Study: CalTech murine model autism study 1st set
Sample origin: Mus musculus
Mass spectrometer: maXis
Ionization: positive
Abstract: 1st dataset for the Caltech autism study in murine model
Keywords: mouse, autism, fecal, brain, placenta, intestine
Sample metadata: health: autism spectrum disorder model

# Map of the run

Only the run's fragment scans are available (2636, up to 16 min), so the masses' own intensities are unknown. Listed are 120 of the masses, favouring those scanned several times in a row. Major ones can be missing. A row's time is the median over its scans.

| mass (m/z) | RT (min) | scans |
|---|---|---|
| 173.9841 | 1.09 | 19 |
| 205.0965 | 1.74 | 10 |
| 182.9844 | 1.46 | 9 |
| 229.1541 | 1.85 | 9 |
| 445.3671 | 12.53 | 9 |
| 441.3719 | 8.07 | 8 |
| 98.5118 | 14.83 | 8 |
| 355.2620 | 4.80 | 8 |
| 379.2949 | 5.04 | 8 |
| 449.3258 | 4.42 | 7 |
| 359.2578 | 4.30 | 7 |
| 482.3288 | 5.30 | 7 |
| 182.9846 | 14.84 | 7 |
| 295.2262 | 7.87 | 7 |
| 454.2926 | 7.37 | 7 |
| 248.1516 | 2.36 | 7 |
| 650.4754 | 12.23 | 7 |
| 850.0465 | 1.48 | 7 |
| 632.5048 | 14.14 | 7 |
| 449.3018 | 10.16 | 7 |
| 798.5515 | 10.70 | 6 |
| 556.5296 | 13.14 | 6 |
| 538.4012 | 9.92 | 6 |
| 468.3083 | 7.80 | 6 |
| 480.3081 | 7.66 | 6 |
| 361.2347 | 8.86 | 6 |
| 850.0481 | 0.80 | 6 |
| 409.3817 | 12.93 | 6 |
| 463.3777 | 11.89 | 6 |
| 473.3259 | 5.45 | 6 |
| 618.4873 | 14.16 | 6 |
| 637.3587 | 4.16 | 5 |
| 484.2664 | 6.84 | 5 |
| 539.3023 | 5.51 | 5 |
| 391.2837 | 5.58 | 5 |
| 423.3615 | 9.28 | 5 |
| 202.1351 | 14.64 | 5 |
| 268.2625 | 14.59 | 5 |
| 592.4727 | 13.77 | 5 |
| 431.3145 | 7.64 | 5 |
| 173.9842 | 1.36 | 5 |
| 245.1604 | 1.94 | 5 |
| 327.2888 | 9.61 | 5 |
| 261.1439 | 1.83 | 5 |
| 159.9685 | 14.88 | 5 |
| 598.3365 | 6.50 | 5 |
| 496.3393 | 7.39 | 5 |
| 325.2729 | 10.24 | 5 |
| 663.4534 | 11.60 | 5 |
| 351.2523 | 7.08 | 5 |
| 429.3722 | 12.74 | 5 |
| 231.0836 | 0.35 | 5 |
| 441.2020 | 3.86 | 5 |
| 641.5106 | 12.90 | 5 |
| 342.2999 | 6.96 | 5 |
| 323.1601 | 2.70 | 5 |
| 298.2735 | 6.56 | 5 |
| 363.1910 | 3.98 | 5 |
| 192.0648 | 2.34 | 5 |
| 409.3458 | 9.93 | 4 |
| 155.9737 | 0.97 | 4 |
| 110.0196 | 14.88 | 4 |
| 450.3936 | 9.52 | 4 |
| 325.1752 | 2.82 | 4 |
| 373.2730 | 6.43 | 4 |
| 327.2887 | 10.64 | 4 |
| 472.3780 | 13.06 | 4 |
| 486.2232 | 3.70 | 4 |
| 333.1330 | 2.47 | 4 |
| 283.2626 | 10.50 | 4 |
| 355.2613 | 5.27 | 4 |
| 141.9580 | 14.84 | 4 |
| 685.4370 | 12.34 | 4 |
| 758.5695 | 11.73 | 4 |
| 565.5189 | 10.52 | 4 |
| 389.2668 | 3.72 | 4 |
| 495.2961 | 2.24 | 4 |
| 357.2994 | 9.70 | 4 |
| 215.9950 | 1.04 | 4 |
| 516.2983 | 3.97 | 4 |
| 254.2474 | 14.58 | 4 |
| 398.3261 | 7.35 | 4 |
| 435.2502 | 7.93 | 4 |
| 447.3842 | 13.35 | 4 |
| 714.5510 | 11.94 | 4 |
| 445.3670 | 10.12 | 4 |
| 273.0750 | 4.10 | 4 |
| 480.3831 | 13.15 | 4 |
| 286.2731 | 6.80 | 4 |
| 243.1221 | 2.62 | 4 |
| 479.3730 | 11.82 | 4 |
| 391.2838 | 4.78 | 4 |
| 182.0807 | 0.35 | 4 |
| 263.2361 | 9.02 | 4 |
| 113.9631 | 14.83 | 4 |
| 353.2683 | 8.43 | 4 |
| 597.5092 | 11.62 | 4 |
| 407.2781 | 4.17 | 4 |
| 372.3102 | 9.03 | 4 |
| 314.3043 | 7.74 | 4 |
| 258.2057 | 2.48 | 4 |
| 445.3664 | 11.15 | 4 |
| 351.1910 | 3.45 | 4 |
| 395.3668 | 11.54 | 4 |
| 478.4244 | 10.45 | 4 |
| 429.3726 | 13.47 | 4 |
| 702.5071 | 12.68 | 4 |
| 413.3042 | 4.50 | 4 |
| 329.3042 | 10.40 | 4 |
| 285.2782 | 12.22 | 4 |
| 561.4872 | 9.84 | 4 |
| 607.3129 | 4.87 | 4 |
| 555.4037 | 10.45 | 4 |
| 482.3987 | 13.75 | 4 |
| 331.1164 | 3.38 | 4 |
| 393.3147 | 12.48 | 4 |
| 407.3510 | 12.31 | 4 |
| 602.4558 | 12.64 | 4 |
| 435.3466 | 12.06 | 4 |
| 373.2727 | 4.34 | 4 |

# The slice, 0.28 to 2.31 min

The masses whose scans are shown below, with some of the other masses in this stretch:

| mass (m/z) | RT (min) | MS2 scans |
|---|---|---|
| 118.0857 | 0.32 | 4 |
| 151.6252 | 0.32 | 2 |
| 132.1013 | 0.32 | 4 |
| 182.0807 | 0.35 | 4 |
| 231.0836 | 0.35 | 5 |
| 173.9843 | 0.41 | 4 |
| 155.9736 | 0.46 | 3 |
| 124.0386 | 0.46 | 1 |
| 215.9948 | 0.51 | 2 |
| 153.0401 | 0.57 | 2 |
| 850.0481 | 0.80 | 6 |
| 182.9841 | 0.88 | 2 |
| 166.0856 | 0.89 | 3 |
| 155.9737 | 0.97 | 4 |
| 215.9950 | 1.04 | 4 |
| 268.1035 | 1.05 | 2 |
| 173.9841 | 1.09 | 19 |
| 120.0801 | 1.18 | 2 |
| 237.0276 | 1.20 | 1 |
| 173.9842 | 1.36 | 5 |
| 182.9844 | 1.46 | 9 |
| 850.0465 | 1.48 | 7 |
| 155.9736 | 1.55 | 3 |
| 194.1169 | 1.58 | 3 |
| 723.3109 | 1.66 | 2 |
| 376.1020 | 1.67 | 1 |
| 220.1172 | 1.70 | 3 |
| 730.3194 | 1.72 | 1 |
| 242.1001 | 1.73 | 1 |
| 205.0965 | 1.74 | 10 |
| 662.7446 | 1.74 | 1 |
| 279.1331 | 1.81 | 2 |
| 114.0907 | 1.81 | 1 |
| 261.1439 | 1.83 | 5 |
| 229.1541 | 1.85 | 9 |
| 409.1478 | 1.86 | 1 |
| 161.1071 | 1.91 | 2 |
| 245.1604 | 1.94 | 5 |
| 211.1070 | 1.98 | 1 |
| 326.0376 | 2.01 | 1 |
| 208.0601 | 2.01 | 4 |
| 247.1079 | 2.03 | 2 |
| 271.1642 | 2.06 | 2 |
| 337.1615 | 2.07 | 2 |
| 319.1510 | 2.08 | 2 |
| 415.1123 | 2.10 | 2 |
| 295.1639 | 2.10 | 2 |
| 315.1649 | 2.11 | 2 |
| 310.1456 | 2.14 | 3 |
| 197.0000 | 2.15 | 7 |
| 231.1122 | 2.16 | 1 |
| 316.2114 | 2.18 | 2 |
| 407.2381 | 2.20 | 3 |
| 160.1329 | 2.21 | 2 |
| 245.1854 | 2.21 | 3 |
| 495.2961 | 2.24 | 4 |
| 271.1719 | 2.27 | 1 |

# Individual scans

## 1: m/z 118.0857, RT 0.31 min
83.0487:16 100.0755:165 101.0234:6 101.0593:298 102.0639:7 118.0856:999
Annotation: Ion formula C5H12NO2+; adduct and structure open. (p = 1.00).
Peak formulas, by exact mass:
- 83.0487 = C5H7O+ loss of H2O + NH3
- 100.0755 = C5H10NO+ loss of H2O
- 101.0593 = C5H9O2+ loss of NH3
- 118.0856 = C5H12NO2+ precursor

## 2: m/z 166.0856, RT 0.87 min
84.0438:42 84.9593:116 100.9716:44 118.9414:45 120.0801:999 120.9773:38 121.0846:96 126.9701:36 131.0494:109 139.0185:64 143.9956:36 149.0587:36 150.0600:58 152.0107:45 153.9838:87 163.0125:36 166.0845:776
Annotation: Ion C9H12NO2+, likely [M+H]+ of C9H11NO2; structure open. (p = 0.94).
Peak formulas, by exact mass:
- 84.0438 = C4H6NO+ loss of C5H6O
- 120.0801 = C8H10N+ loss of CH2O2
- 131.0494 = C9H7O+ loss of H2O + NH3
- 166.0845 = C9H12NO2+ precursor
Chance of each structure:
- Phenylalanine, NC(Cc1ccccc1)C(=O)O as [M+H]+: 29%
- Cinnamic acid, O=C(O)C=Cc1ccccc1 as [M+NH4]+: 14%
- none of these: 57%

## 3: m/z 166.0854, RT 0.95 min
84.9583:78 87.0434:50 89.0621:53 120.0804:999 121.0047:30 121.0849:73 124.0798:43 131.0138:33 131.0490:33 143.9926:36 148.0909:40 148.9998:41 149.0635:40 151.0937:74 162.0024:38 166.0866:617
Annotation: Ion formula C9H12NO2+; adduct and structure open. (p = 0.98).
Peak formulas, by exact mass:
- 87.0434 = C4H7O2+ loss of C5H5N
- 120.0804 = C8H10N+ loss of CH2O2
- 166.0866 = C9H12NO2+ precursor

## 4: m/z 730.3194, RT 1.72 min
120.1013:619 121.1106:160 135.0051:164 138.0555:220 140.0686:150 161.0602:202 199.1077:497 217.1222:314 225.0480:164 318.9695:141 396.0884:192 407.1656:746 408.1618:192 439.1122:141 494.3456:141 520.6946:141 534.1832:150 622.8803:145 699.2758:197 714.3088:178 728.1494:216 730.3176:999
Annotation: Mass differences fit CH5N to 699.2758. Fragments with one fitting formula: 120.1013 C5H14NO2+. Formula: undetermined. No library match.

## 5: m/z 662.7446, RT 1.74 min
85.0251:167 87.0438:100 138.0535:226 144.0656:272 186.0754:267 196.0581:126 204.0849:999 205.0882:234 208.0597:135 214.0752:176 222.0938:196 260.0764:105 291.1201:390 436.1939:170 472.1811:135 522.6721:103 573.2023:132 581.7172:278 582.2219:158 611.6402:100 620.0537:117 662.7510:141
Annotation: Fragments with one fitting formula: 144.0656 C6H10NO3+, 87.0438 C4H7O2+. Formula: undetermined. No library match.

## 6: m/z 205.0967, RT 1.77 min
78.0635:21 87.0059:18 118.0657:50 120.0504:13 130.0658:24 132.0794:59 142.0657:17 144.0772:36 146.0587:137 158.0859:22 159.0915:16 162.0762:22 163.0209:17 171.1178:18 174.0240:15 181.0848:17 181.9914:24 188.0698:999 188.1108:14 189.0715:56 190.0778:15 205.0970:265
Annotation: Putatively Tryptophan (C11H12N2O2, [M+H]+): NC(Cc1c[nH]c2ccccc12)C(=O)O Could also be O=C(O)CNCc1c[nH]c2ccccc12.
Peak formulas, by exact mass:
- 118.0657 = C8H8N+ loss of C3H5NO2
- 146.0587 = C9H8NO+ loss of C2H5NO
- 159.0915 = C10H11N2+ loss of CH2O2
- 188.0698 = C11H10NO2+ loss of NH3
- 205.0970 = C11H13N2O2+ precursor

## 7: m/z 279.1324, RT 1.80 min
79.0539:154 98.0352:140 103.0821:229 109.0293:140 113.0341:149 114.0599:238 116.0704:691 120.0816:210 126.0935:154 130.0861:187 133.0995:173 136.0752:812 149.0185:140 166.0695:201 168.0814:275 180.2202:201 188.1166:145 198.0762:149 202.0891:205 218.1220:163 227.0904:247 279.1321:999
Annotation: Fragments with one fitting formula: 136.0752 C8H10NO+, 130.0861 C6H12NO2+, 116.0704 C5H10NO2+, 113.0341 C4H5N2O2+, 79.0539 C6H7+. Formula: undetermined. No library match.

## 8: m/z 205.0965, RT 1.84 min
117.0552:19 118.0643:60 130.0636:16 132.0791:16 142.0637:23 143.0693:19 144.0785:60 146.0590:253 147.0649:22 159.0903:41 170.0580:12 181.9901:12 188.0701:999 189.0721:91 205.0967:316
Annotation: Level 2: Tryptophan | C11H12N2O2 | [M+H]+ | NC(Cc1c[nH]c2ccccc12)C(=O)O The isomer O=C(O)CNCc1c[nH]c2ccccc12 fits about as well.
Peak formulas, by exact mass:
- 118.0643 = C8H8N+ loss of C3H5NO2
- 146.0590 = C9H8NO+ loss of C2H5NO
- 159.0903 = C10H11N2+ loss of CH2O2
- 188.0701 = C11H10NO2+ loss of NH3
- 205.0967 = C11H13N2O2+ precursor

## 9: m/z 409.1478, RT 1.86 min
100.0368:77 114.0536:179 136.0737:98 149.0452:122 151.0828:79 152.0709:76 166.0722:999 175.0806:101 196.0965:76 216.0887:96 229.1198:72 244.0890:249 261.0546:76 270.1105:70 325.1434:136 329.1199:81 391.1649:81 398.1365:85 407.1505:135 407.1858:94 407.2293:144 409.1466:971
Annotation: Fragments with one fitting formula: 152.0709 C8H10NO2+, 149.0452 C6H5N4O+. Formula: undetermined. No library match.

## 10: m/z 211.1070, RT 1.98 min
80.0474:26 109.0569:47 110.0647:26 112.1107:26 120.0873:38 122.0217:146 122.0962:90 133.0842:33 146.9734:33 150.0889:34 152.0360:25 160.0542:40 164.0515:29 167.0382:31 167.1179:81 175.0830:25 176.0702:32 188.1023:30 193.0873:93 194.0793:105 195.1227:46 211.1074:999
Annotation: Ion formula probably C10H15N2O3+.

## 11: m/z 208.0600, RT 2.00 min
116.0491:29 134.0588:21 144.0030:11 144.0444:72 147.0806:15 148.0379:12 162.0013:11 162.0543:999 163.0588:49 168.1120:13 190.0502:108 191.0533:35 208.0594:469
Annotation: Ion C10H10NO4+, likely [M+H]+ of C10H9NO4; structure open. (p = 0.98).
Peak formulas, by exact mass:
- 144.0444 = C9H6NO+ loss of CH2O2 + H2O
- 162.0543 = C9H8NO2+ loss of CH2O2
- 190.0502 = C10H8NO3+ loss of H2O
- 208.0594 = C10H10NO4+ precursor
Chance of each structure for C10H9NO4 [M+H]+:
- 2-(6-hydroxy-2-oxo-1,3-dihydroindol-3-yl)acetic acid, O=C(O)CC1C(=O)Nc2cc(O)ccc21: 8%
- 2-(7-hydroxy-2-oxo-1,3-dihydroindol-3-yl)acetic acid, O=C(O)CC1C(=O)Nc2c(O)cccc21: 7%
- 2-(5-hydroxy-2-oxo-1,3-dihydroindol-3-yl)acetic acid, O=C(O)CC1C(=O)Nc2ccc(O)cc21 (in silico): 5%
- none of these: 80%

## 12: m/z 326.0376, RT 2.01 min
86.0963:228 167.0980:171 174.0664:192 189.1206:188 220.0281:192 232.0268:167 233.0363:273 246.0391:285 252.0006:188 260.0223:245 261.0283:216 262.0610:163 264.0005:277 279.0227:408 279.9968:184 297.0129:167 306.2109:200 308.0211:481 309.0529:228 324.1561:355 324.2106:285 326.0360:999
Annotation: Ion formula probably C11H12N5O3S2+.

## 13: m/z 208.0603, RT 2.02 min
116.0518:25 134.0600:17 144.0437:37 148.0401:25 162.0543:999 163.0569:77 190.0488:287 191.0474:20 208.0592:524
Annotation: Ion formula C10H10NO4+; adduct and structure open. (p = 1.00).
Peak formulas, by exact mass:
- 162.0543 = C9H8NO2+ loss of CH2O2
- 190.0488 = C10H8NO3+ loss of H2O
- 208.0592 = C10H10NO4+ precursor

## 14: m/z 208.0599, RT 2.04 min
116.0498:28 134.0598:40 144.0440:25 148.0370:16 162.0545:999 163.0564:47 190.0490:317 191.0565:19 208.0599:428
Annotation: Ion formula C10H10NO4+; adduct and structure open. (p = 1.00).
Peak formulas, by exact mass:
- 162.0545 = C9H8NO2+ loss of CH2O2
- 190.0490 = C10H8NO3+ loss of H2O
- 208.0599 = C10H10NO4+ precursor

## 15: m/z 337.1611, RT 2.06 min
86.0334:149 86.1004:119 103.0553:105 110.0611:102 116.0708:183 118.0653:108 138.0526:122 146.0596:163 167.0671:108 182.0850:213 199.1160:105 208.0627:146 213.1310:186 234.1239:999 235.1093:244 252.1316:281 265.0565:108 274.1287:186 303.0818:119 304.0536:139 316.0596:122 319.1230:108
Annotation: Fragments with one fitting formula: 118.0653 C8H8N+, 116.0708 C5H10NO2+. Formula: undetermined. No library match.

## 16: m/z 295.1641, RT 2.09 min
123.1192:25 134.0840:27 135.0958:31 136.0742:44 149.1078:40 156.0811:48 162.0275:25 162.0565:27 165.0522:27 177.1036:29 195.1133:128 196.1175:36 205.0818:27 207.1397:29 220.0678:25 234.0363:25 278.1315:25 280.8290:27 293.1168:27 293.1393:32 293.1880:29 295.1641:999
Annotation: Formula: undetermined. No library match.

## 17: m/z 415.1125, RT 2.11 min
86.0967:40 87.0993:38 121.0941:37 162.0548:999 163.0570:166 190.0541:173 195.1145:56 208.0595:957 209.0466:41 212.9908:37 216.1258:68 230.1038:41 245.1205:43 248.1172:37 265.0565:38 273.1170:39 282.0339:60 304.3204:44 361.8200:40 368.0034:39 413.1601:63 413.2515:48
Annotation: Ion C20H19N2O8+, likely [2M+H]+ of C10H9NO4; structure open. This ion alone may not settle the call. (p = 0.80).
Peak formulas, by exact mass:
- 162.0548 = C9H8NO2+
- 208.0595 = C10H10NO4+

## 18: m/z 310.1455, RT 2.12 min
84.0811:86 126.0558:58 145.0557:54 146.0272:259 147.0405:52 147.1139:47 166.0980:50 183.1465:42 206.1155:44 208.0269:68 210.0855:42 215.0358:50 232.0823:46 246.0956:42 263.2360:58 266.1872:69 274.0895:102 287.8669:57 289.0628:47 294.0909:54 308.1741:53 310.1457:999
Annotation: Fragments with one fitting formula: 84.0811 C5H10N+. Formula: undetermined. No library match.

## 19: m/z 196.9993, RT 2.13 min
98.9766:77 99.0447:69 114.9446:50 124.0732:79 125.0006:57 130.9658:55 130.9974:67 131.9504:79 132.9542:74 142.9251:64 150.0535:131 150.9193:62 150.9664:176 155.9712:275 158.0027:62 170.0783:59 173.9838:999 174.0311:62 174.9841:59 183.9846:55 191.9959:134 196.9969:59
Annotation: Reads as inorganic or metal-containing ion. (p = 0.80)

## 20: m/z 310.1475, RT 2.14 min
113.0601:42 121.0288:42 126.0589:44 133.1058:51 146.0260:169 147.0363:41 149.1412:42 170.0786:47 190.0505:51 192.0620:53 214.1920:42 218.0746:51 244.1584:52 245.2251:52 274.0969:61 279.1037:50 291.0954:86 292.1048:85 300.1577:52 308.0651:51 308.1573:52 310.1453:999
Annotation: Fragments with one fitting formula: 113.0601 C6H9O2+. Formula: undetermined. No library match.

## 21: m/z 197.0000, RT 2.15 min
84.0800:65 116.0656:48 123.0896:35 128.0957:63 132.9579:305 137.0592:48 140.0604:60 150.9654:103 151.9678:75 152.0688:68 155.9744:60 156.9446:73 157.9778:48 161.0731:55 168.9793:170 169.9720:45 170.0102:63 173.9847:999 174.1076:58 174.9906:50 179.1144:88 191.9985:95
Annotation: Reads as inorganic or metal-containing ion. A better scan would help confirm this. (p = 0.78)

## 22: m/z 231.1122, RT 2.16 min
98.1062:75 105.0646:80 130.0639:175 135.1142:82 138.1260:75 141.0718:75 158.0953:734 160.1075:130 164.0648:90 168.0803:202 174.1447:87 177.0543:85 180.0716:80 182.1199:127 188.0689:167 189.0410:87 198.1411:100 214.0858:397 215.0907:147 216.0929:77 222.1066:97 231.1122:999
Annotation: Ion formula C13H15N2O2+; adduct and structure open. (p = 1.00).
Peak formulas, by exact mass:
- 105.0646 = C3H9N2O2+
- 130.0639 = C9H8N+
- 158.0953 = C11H12N+ loss of C2H3NO2
- 168.0803 = C12H10N+ loss of CH5NO2
- 214.0858 = C13H12NO2+ loss of NH3
- 231.1122 = C13H15N2O2+ precursor
Chance of each structure for C13H14N2O2 [M+H]+:
- Tetrahydroharman-3-carboxylic acid, CC1NC(C(=O)O)Cc2c1[nH]c1ccccc21: 43%
- none of these: 57%

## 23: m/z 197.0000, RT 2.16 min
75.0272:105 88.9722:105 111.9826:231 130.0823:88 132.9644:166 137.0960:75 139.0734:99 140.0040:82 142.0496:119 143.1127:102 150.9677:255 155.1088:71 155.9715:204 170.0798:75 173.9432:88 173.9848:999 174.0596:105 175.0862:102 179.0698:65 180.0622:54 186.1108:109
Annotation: Reads as inorganic or metal-containing ion. A better scan would help confirm this. (p = 0.78)

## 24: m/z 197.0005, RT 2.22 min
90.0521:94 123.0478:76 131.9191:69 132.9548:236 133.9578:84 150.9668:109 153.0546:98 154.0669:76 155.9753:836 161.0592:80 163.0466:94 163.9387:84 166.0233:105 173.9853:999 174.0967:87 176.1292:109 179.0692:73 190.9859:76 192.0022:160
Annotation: Reads as inorganic or metal-containing ion. (p = 0.80)

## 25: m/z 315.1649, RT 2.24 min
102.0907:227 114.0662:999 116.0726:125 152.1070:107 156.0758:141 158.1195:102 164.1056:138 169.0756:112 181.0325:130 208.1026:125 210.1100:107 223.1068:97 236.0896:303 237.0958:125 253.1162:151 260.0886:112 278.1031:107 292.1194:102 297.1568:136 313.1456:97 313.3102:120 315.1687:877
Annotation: Fragments with one fitting formula: 156.0758 C6H10N3O2+, 152.1070 C9H14NO+. Formula: undetermined. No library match.

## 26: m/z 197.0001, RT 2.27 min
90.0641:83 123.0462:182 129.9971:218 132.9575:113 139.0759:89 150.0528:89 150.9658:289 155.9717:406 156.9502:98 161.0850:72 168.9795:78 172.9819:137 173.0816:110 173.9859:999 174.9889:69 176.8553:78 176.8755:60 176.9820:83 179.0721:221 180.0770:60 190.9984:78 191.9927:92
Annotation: Reads as inorganic or metal-containing ion. A better scan would help confirm this. (p = 0.78)

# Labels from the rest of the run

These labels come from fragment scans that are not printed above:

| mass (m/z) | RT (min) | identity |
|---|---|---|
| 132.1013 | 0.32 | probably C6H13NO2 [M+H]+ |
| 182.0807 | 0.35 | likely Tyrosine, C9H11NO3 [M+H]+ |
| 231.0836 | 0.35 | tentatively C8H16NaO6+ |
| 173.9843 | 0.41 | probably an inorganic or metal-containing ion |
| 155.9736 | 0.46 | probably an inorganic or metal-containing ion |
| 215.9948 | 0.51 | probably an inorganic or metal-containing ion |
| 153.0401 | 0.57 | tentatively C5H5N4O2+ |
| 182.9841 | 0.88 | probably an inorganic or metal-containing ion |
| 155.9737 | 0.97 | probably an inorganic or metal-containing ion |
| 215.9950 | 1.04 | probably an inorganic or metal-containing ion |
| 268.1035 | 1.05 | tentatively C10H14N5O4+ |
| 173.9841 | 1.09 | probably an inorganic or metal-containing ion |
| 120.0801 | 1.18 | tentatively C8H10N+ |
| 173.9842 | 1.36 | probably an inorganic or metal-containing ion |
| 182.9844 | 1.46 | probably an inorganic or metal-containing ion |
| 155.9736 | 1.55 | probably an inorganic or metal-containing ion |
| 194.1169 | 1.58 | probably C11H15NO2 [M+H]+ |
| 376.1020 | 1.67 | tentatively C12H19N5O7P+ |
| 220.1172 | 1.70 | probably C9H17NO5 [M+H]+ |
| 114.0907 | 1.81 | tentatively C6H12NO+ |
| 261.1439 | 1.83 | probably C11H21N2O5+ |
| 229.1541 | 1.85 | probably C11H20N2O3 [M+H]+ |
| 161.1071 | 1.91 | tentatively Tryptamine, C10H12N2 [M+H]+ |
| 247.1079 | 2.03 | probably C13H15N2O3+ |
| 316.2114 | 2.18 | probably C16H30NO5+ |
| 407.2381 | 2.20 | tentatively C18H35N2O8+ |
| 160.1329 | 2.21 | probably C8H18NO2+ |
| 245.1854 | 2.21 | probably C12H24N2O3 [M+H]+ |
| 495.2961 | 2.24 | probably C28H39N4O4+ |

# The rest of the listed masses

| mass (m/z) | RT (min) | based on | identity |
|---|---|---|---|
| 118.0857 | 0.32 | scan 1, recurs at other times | C5H12NO2+ (perhaps background, or a peak's tail) |
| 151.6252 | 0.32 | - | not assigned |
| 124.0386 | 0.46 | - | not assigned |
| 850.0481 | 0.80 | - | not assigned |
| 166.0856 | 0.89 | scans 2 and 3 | probably C9H11NO2 [M+H]+ |
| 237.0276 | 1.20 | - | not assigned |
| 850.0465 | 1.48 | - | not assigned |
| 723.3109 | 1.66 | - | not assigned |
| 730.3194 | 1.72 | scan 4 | not assigned |
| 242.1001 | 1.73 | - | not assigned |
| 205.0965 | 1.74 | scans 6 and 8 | putatively Tryptophan or an isomer, C11H12N2O2 [M+H]+ |
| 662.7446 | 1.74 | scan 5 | not assigned |
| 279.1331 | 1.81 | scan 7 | not assigned |
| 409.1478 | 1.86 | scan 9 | not assigned |
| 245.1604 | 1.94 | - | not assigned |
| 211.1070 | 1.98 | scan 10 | tentatively C10H15N2O3+ |
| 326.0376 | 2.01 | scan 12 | tentatively C11H12N5O3S2+ |
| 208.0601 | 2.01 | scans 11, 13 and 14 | probably C10H9NO4 [M+H]+ |
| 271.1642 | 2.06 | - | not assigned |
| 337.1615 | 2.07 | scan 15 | not assigned |
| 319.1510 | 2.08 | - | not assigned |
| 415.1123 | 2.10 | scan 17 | probably C10H9NO4 [2M+H]+ |
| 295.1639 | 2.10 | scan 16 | not assigned |
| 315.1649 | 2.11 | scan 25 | not assigned |
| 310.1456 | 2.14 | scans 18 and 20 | not assigned |
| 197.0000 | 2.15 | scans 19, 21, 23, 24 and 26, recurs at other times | probably an inorganic or metal-containing ion (perhaps background, or a peak's tail) |
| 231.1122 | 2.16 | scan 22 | C13H15N2O2+ |
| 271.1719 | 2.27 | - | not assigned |